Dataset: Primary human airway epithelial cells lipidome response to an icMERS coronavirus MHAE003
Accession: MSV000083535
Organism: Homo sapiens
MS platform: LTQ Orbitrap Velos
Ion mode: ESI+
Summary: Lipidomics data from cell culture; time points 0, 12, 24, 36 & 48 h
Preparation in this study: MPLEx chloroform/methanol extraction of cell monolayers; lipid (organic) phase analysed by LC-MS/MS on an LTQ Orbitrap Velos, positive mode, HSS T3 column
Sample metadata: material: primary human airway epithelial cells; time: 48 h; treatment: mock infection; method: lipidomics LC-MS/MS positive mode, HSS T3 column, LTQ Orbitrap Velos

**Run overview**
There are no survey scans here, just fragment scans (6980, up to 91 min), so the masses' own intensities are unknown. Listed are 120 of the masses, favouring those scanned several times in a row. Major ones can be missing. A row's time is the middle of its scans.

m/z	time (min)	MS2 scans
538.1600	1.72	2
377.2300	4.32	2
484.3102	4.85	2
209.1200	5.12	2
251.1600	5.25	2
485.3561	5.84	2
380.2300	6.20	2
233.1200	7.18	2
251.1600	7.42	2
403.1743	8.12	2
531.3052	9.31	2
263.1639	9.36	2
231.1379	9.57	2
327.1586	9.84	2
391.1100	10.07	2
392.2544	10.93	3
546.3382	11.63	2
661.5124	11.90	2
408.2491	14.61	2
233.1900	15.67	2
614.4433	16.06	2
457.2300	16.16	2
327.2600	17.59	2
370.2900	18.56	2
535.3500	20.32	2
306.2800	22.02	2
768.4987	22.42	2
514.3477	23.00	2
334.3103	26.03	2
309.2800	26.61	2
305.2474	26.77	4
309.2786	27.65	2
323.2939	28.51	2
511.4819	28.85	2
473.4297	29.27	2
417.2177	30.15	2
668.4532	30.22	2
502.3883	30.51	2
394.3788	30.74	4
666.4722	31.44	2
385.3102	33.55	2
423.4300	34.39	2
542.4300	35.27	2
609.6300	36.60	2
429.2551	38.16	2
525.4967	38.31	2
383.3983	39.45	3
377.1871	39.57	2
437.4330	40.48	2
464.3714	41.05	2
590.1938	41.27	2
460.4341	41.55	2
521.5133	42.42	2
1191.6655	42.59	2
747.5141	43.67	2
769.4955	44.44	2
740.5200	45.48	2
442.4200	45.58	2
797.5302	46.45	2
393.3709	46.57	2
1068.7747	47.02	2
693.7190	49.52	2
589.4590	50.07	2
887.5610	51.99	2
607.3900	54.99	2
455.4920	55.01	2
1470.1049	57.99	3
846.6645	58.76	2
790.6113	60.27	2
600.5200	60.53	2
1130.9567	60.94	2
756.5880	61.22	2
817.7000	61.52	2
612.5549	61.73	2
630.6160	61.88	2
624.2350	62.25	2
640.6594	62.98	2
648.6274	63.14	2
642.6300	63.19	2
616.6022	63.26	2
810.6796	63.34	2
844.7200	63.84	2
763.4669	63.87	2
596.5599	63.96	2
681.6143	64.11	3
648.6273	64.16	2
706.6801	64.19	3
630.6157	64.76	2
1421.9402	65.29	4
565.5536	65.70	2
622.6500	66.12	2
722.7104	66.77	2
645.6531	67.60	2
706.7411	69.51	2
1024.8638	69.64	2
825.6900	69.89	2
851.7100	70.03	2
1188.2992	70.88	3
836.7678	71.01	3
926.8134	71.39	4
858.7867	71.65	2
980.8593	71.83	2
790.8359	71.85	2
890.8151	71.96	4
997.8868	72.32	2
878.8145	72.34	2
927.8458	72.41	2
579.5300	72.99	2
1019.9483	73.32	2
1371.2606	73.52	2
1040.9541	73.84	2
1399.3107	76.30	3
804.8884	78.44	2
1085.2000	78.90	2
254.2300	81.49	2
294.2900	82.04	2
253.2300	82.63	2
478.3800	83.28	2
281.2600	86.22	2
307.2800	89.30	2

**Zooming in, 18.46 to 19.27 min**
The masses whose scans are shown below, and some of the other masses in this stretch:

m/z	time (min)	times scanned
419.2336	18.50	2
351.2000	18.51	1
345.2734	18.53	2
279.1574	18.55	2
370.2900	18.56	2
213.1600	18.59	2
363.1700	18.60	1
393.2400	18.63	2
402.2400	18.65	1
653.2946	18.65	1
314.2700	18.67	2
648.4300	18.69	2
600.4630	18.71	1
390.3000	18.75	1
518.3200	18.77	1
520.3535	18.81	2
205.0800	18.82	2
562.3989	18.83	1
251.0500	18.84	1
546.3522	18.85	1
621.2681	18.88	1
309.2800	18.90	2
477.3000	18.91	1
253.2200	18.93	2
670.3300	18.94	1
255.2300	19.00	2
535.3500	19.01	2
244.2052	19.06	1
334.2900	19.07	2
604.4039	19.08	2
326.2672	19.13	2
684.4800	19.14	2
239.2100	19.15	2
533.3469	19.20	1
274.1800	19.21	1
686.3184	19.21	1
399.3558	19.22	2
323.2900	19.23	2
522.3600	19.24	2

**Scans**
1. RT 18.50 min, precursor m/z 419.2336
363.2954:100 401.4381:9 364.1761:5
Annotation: Ion formula C24H36O4P+; adduct and structure open. A better scan would help confirm this. Some main peaks are unassigned, so the spectrum may be mixed.

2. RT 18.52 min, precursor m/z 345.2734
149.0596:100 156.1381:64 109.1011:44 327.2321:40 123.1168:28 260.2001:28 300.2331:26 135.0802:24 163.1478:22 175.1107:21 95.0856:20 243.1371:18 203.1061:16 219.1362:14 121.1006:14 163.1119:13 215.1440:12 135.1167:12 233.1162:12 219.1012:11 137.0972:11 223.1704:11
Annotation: Ranked ion formulas (unconfirmed): C18H37N2O4+ 0.22. Low-mass fragments fit 163.1478 C12H19+, 137.0972 C9H13O+, 135.1167 C10H15+, 123.1168 C9H15+, 109.1011 C8H13+, 95.0856 C7H11+.

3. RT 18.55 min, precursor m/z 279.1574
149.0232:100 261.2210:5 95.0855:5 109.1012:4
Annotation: Tentatively Dibutyl phthalate, CCCCOC(=O)c1ccccc1C(=O)OCCCC or a related isomer (C16H22O4, [M+H]+). (p = 0.51). Likely class: Benzene and substituted derivatives.
Fragment ions: m/z 149.0232 C8H5O3+ (loss of C8H18O); m/z 95.0855 C7H11+ (loss of C9H12O4)

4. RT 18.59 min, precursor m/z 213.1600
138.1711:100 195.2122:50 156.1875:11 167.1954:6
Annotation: Ion formula C11H21N2O2+; adduct and structure open. A better scan would help confirm this. Some main peaks are unassigned, so the spectrum may be mixed.

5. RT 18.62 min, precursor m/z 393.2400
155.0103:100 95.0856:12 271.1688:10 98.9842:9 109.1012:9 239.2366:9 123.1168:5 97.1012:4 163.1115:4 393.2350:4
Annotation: Best ion formula, uncertain: C19H38O6P+. (p = 0.86).
Ranked candidates for C19H37O6P [M+H]+: CPA(16:0/0:0), CCCCCCCCCCCCCCCC(=O)OCC1COP(=O)(O)O1: 44%; not listed: 56%
Fragment ions: m/z 239.2366 C16H31O+ (loss of C3H7O5P); m/z 155.0103 C3H8O5P+; m/z 123.1168 C9H15+; m/z 109.1012 C8H13+; m/z 98.9842 H4O4P+; m/z 95.0856 C7H11+

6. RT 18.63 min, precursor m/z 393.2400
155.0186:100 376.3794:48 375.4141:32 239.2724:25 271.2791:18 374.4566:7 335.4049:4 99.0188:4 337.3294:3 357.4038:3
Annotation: Best ion formula, uncertain: C19H38O6P+. A better scan would help confirm this. Some main peaks are unassigned, so the spectrum may be mixed.

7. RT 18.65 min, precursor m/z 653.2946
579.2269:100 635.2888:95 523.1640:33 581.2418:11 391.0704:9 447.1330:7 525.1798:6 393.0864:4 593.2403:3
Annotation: Ranked ion formulas (unconfirmed): C40H42N2NaO5+ 0.27. Losses from the precursor: H2O to 635.2888.

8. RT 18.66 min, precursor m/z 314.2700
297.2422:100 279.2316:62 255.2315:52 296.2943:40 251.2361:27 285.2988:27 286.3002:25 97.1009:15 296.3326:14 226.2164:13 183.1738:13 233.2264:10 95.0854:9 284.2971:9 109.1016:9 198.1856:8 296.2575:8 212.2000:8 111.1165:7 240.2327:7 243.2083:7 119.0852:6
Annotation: C18H36NO3+; most likely C18H35NO3 as [M+H]+. No structure assigned. (p = 0.85).
Ranked candidates for C18H35NO3 [M+H]+: N-palmitoylglycine, CCCCCCCCCCCCCCCC(=O)NCC(=O)O: 14%; not listed: 86%
Fragment ions: m/z 297.2422 C18H33O3+ (loss of NH3); m/z 296.2575 C18H34NO2+ (loss of H2O); m/z 279.2316 C18H31O2+ (loss of H2O + NH3); m/z 255.2315 C16H31O2+ (loss of C2H5NO); m/z 251.2361 C17H31O+ (loss of CH5NO2); m/z 240.2327 C15H30NO+ (loss of C3H6O2); m/z 233.2264 C17H29+; m/z 226.2164 C14H28NO+ (loss of C4H8O2); m/z 212.2000 C13H26NO+ (loss of C5H10O2); m/z 198.1856 C12H24NO+ (loss of C6H12O2); m/z 183.1738 C12H23O+ (loss of C6H13NO2); m/z 119.0852 C9H11+; m/z 111.1165 C8H15+; m/z 109.1016 C8H13+; m/z 97.1009 C7H13+; m/z 95.0854 C7H11+

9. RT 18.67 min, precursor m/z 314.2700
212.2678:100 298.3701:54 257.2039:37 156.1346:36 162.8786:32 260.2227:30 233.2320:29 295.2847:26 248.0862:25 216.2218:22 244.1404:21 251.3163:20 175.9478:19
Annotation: Ion formula C18H36NO3+; adduct and structure open. A better scan would help confirm this. Some main peaks are unassigned, so the spectrum may be mixed.

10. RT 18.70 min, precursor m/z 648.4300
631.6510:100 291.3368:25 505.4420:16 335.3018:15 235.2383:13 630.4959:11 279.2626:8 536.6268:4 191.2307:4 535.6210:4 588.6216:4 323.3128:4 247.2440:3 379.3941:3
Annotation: Ion formula C33H62NO11+; adduct and structure open. A better scan would help confirm this. Some main peaks are unassigned, so the spectrum may be mixed.

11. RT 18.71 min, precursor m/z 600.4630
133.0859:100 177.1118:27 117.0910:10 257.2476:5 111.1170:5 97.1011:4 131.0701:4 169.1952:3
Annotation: Likely Polidocanol, CCCCCCCCCCCCOCCOCCOCCOCCOCCOCCOCCOCCOCCO or a close isomer (C30H62O10, [M+NH4]+). (p = 0.72). Likely class: Organooxygen compounds. A better scan would help confirm this.
Fragment ions: m/z 257.2476 C16H33O2+; m/z 177.1118 C8H17O4+; m/z 133.0859 C6H13O3+; m/z 117.0910 C6H13O2+; m/z 111.1170 C8H15+; m/z 97.1011 C7H13+

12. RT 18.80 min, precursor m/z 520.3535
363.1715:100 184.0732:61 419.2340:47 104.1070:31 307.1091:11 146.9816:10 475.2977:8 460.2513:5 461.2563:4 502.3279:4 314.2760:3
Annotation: Best ion formula, uncertain: C30H51NO4P+. (p = 0.75).
Fragment ions: m/z 475.2977 C28H44O4P+ (loss of C2H7N); m/z 419.2340 C24H36O4P+ (loss of C6H15N); m/z 363.1715 C20H28O4P+ (loss of C10H23N); m/z 307.1091 C16H20O4P+; m/z 184.0732 C5H15NO4P+

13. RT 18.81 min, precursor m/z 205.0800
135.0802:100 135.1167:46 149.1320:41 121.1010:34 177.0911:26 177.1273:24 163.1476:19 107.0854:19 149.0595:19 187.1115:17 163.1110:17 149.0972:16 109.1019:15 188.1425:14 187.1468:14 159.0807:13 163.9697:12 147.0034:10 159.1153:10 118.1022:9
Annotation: Unassigned.

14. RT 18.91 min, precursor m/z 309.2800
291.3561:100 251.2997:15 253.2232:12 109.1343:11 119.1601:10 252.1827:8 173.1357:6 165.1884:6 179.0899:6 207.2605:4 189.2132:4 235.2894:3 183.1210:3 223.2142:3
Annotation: Ion formula C20H37O2+; adduct and structure open. A better scan would help confirm this. Some main peaks are unassigned, so the spectrum may be mixed.

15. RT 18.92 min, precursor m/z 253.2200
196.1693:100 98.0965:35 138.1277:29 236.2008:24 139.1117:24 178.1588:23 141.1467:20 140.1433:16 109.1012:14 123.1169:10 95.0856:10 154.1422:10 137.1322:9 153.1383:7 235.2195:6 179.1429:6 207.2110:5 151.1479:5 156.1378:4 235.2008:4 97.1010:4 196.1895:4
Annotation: Not annotated.

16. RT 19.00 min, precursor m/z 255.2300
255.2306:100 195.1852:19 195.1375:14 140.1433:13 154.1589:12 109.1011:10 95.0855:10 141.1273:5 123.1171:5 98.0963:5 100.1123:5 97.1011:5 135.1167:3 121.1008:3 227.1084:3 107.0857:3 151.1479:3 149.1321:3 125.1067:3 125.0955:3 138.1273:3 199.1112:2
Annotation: C16H31O2+; most likely C16H30O2 as [M+H]+. No structure assigned.

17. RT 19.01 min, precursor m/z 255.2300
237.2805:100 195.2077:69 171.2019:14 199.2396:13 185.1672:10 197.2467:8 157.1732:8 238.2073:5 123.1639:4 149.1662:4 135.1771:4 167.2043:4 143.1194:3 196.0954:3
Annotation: Best ion formula, uncertain: C16H31O2+. A better scan would help confirm this. Some main peaks are unassigned, so the spectrum may be mixed.

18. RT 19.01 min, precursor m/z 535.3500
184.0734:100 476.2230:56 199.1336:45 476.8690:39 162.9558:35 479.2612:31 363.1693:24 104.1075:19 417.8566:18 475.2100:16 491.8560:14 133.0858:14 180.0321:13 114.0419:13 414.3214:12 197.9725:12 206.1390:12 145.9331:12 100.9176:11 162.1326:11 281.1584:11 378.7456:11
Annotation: Tentatively the lipid LPC 18:3 (C26H48NO7P, [M+NH4]+).

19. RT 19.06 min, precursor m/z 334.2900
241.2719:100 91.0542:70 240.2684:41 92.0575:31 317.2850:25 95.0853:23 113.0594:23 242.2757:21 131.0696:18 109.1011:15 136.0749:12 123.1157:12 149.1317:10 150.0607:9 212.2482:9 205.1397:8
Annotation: Low-mass fragments fit 109.1011 C8H13+, 95.0853 C7H11+, 91.0542 C7H7+. Possible markers: 91.0542 (benzyl or tropylium).

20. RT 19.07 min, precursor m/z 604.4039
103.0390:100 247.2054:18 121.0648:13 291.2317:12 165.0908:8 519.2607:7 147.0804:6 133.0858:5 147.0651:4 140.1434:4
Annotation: [M+NH4]+ of C31H54O10; best candidate, uncertain: CCCCCCCCCc1ccc(OCCOCCOCCOCCOCCOCCOCCOCC(=O)O)cc1. (p = 0.64).
Ranked candidates for C31H54O10 [M+NH4]+: CCCCCCCCCc1ccc(OCCOCCOCCOCCOCCOCCOCCOCC(=O)O)cc1: 64%; CCC(C)CCC(CC)c1ccc(OCCOCCOCCOCCOCCOCCOCCOCC(=O)O)cc1: 6%; not listed: 30%
Fragment ions: m/z 291.2317 C19H31O2+; m/z 247.2054 C17H27O+; m/z 165.0908 C10H13O2+; m/z 147.0804 C10H11O+; m/z 147.0651 C6H11O4+; m/z 133.0858 C6H13O3+; m/z 121.0648 C8H9O+; m/z 103.0390 C4H7O3+

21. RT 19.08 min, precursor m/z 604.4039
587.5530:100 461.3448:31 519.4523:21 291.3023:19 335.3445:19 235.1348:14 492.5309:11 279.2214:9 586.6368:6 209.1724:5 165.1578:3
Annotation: Best ion formula, uncertain: C31H58NO10+. A better scan would help confirm this. Some main peaks are unassigned, so the spectrum may be mixed.

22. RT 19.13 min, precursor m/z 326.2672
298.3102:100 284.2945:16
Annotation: Best ion formula, uncertain: C19H36NO3+. A better scan would help confirm this. Some main peaks are unassigned, so the spectrum may be mixed.

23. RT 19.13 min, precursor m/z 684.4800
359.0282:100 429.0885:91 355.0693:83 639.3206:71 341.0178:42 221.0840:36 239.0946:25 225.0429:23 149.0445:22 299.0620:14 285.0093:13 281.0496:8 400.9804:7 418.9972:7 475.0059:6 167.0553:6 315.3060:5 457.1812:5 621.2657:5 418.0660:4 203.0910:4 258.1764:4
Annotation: Reads as siloxane background ion. (p = 0.95)

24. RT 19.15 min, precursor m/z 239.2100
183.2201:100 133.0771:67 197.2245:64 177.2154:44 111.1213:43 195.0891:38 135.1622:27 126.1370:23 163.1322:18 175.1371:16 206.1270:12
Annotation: Ion formula C14H27N2O+; adduct and structure open. A better scan would help confirm this. Some main peaks are unassigned, so the spectrum may be mixed.

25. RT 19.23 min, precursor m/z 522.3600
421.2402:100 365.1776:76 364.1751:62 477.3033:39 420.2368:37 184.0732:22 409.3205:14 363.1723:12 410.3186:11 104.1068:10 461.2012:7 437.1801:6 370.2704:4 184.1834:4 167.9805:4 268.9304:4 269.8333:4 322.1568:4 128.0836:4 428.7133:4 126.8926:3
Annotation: Ranked ion formulas (unconfirmed): C26H52NO9+ 0.18. Losses from the precursor: C2H7N to 477.3033. Low-mass fragments fit 104.1068 C5H14NO+.

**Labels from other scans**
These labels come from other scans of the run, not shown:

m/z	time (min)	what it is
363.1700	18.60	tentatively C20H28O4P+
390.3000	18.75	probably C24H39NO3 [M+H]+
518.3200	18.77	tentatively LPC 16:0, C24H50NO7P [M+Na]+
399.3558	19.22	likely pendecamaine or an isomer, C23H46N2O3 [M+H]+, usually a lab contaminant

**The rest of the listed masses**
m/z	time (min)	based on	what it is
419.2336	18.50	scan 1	probably C24H36O4P+ (the spectrum may be mixed)
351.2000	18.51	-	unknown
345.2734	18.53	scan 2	unknown
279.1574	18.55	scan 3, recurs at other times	tentatively Dibutyl phthalate or an isomer, C16H22O4 [M+H]+, usually a lab contaminant (perhaps background, or a peak's tail)
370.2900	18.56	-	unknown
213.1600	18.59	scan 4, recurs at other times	probably C11H21N2O2+ (the spectrum may be mixed) (perhaps background, or a peak's tail)
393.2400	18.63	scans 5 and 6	tentatively C19H38O6P+
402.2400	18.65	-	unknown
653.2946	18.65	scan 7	unknown
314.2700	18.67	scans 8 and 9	probably C18H35NO3 [M+H]+
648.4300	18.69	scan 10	probably C33H62NO11+ (the spectrum may be mixed)
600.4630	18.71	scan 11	likely Polidocanol or an isomer, C30H62O10 [M+NH4]+, usually a lab contaminant
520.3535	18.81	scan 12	tentatively C30H51NO4P+
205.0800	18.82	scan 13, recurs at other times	unknown (perhaps background, or a peak's tail)
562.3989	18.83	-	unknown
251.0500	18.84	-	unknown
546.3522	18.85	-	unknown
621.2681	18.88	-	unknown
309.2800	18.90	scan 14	probably C20H37O2+ (the spectrum may be mixed)
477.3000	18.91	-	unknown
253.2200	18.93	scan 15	unknown
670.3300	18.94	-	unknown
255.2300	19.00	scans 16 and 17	probably C16H30O2 [M+H]+
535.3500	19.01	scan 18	tentatively LPC 18:3, C26H48NO7P [M+NH4]+
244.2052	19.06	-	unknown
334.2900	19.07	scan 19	unknown
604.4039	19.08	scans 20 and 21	tentatively CCCCCCCCCc1ccc(OCCOCCOCCOCCOCCOCCOCCOCC(=O)O)cc1, C31H54O10 [M+NH4]+, usually a lab contaminant
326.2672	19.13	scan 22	tentatively C19H36NO3+ (the spectrum may be mixed)
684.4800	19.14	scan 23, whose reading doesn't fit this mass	unknown
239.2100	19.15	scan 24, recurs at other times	probably C14H27N2O+ (the spectrum may be mixed) (perhaps background, or a peak's tail)
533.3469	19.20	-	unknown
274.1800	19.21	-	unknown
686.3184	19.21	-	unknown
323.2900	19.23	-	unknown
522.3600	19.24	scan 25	unknown